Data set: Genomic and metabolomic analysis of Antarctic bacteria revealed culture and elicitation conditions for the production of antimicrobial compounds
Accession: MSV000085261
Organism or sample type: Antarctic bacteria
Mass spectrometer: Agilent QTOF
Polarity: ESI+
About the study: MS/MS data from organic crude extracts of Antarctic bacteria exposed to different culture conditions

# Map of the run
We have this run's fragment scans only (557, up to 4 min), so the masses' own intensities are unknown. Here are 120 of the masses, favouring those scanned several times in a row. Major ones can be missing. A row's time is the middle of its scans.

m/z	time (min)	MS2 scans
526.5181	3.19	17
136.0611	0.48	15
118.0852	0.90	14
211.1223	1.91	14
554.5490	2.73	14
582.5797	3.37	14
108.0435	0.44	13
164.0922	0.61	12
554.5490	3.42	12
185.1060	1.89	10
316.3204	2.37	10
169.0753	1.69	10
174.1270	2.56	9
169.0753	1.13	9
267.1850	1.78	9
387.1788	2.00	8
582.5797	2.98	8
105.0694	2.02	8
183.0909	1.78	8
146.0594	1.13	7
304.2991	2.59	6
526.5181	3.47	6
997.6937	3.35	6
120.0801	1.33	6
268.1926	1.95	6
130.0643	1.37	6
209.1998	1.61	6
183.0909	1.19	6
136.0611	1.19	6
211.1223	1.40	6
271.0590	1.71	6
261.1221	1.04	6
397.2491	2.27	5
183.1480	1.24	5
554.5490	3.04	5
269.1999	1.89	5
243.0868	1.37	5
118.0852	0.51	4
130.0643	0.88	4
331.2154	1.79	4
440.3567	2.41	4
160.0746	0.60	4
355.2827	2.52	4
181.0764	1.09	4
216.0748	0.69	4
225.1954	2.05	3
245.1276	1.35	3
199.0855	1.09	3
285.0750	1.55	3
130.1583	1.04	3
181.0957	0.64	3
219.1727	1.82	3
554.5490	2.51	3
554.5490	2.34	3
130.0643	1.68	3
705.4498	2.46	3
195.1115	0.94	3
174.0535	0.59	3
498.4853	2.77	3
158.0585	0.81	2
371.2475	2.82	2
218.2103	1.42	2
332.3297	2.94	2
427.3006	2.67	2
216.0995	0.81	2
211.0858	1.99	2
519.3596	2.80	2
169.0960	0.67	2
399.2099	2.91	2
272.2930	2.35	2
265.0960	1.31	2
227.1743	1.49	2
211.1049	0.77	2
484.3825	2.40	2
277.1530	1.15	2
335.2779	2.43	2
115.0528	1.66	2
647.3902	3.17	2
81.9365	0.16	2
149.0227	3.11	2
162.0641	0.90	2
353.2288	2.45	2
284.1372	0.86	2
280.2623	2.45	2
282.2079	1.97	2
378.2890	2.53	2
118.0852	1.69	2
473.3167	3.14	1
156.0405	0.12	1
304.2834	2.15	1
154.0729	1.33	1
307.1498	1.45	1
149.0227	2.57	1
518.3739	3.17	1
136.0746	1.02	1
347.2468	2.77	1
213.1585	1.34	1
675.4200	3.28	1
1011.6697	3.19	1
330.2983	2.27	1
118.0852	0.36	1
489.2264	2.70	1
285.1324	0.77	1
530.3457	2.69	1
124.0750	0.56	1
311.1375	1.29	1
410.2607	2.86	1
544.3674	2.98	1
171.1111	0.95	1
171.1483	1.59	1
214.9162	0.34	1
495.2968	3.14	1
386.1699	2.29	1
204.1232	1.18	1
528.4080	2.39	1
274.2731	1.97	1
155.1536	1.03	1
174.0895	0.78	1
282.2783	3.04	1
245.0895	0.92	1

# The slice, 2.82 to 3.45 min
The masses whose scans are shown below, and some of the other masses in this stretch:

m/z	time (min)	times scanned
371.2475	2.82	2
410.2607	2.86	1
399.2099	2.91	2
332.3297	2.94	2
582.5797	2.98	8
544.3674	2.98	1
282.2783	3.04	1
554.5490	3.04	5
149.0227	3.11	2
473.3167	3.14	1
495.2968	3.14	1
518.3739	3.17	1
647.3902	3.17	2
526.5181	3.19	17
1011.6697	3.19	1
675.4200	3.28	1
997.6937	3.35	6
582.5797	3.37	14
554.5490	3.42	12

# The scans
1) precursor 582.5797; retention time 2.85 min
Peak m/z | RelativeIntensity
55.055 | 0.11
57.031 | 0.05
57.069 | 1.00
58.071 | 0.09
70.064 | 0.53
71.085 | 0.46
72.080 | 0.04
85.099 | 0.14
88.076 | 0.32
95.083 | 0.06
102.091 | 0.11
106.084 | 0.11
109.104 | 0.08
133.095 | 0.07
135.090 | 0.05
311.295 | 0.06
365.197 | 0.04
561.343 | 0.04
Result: Formula candidates: C37H76NO3+ 0.75. If right, neutral C37H75NO3, [M+H]+. If C37H76NO3+: assigned product ions: 311.295 C20H39O2+, 102.091 C5H12NO+, 88.076 C4H10NO+, 72.080 C4H10N+, 71.085 C5H11+, 70.064 C4H8N+, 57.069 C4H9+, 55.055 C4H7+.

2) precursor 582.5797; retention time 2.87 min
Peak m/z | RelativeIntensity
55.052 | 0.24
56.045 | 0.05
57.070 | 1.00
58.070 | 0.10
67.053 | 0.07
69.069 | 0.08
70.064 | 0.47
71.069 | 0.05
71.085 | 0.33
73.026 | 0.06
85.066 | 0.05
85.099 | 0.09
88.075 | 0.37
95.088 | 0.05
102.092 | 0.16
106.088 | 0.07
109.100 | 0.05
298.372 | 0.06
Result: Formula candidates: C37H76NO3+ 0.76. If right, neutral C37H75NO3, [M+H]+. If C37H76NO3+: peaks explained: 109.100 C8H13+, 102.092 C5H12NO+, 88.075 C4H10NO+, 85.066 C5H9O+, 71.085 C5H11+, 70.064 C4H8N+, 69.069 C5H9+, 67.053 C5H7+, 57.070 C4H9+, 55.052 C4H7+.

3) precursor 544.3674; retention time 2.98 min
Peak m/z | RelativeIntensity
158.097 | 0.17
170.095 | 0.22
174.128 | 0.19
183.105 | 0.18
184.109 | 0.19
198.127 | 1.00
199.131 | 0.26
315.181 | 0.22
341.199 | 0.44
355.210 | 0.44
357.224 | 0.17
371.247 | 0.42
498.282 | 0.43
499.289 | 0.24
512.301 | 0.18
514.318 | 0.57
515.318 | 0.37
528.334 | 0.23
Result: Tentative composition C38H46N3+.
Assigned peaks:
158.097 C11H12N+
170.095 C12H12N+
174.128 C12H16N+
198.127 C14H16N+
341.199 C24H25N2+
371.247 C26H31N2+ (C12H15N lost)
514.318 C36H40N3+ (C2H6 lost)
528.334 C37H42N3+ (CH4 lost)
Candidates for C38H45N3 [M+H]+, with the chance of each:
CC1=CC(C)(C)Nc2ccc(Cc3cc(Cc4ccc5c(c4)C(C)=CC(C)(C)N5)c4c(c3)C(C)=CC(C)(C)N4)cc21 (11%)
CC1=CC(C)(C)Nc2ccc(C(C)(c3ccc4c(c3)C(C)=CC(C)(C)N4)c3ccc4c(c3)C(C)=CC(C)(C)N4)cc21 (in silico) (10%)
none of these (79%)

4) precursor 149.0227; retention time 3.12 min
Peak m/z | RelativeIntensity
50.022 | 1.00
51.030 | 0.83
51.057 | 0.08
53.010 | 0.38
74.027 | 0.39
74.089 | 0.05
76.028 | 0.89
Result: Tentative composition C8H5O3+. Some main peaks are unassigned, so the spectrum may be mixed.

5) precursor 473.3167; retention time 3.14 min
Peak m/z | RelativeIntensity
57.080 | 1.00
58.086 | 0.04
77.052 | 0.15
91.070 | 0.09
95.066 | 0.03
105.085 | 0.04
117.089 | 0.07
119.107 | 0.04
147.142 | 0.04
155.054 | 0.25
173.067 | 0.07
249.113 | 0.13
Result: Ion formula C29H46O3P+; adduct and structure open. A better scan would help confirm this. Some main peaks are unassigned, so the spectrum may be mixed.

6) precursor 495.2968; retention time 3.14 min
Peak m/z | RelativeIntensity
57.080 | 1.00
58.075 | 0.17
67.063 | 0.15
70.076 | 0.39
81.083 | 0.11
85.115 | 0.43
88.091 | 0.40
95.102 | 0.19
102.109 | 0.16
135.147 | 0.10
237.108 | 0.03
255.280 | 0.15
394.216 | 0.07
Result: Ion formula C29H45NaO3P+; adduct and structure open. This ion alone may not settle the call. Some main peaks are unassigned, so the spectrum may be mixed.

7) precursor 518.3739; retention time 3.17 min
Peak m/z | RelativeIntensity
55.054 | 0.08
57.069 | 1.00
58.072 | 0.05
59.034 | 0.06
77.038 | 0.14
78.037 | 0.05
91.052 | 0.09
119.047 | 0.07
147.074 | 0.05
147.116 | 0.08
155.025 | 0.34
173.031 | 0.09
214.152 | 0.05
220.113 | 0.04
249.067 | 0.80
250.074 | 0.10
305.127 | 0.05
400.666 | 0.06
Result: C31H53NO3P+; most likely C31H49O3P as [M+NH4]+. No structure assigned.
Assigned peaks:
55.054 C4H7+
57.069 C4H9+
77.038 C6H5+
91.052 C7H7+
147.116 C11H15+
220.113 C16H14N+
305.127 C17H22O3P+

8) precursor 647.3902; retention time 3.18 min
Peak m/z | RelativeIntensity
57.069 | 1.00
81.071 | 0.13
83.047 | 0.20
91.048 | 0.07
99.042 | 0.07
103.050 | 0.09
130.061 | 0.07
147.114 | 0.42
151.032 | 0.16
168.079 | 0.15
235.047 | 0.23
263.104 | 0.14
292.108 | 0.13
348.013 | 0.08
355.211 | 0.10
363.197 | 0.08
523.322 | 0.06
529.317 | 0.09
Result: By mass alone: 81.071 C6H9+, 57.069 C4H9+.

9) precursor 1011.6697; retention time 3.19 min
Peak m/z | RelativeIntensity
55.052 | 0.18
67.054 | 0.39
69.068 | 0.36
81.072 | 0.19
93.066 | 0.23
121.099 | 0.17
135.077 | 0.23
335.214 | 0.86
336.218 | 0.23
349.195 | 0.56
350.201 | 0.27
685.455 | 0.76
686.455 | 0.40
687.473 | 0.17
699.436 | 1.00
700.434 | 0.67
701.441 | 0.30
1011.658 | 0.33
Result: Tentative composition C57H96NaO13+.
Assigned peaks:
67.054 C5H7+
135.077 C7H12NaO+
685.455 C37H65O11+
687.473 C39H68NaO8+

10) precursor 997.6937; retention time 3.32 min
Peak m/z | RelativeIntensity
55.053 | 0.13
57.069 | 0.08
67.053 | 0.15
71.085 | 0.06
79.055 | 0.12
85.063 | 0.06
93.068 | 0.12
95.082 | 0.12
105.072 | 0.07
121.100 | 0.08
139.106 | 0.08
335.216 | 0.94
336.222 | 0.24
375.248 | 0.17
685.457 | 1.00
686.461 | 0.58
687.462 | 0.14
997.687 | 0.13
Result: Tentative composition C57H98NaO12+.
Assigned peaks:
55.053 C4H7+
57.069 C4H9+
71.085 C5H11+
79.055 C6H7+
85.063 C5H9O+
335.216 C18H32NaO4+
375.248 C21H36NaO4+
997.687 C57H98NaO12+ (precursor)

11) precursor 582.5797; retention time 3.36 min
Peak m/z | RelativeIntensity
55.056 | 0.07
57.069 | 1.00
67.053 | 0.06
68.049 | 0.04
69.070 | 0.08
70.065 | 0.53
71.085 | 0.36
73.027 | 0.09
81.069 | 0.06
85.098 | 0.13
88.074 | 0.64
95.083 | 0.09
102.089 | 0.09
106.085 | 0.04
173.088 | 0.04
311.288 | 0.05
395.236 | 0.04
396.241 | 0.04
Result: Formula candidates: C37H76NO3+ 0.82. If right, neutral C37H75NO3, [M+H]+. If C37H76NO3+: assigned product ions: 106.085 C4H12NO2+, 88.074 C4H10NO+, 81.069 C6H9+, 73.027 C3H5O2+, 71.085 C5H11+, 70.065 C4H8N+, 69.070 C5H9+, 67.053 C5H7+, 57.069 C4H9+.

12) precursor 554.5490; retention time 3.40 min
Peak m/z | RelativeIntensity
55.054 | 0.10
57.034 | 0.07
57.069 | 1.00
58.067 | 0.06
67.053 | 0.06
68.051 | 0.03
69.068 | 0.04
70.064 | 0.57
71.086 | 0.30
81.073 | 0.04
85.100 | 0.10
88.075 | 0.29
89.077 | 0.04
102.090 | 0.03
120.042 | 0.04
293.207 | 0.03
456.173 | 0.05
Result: Tentative composition C35H72NO3+.
Assigned peaks:
55.054 C4H7+
57.034 C3H5O+
57.069 C4H9+
67.053 C5H7+
71.086 C5H11+
85.100 C6H13+

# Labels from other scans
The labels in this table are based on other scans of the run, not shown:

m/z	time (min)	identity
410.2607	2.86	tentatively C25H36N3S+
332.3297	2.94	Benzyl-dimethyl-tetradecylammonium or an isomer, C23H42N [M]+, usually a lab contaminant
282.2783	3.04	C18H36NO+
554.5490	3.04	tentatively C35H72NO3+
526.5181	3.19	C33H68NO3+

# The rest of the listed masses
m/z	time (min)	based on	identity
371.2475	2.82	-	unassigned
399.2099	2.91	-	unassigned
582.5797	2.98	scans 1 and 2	unassigned
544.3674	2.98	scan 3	tentatively C38H46N3+
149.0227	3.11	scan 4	tentatively C8H5O3+ (the spectrum may be mixed)
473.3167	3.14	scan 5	probably C29H46O3P+ (the spectrum may be mixed)
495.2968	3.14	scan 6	probably C29H45NaO3P+ (the spectrum may be mixed)
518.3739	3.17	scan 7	probably C31H49O3P [M+NH4]+
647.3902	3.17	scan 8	unassigned
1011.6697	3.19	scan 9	tentatively C57H96NaO13+
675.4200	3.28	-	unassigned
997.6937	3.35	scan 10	tentatively C57H98NaO12+
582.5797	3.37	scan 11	unassigned
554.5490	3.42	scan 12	tentatively C35H72NO3+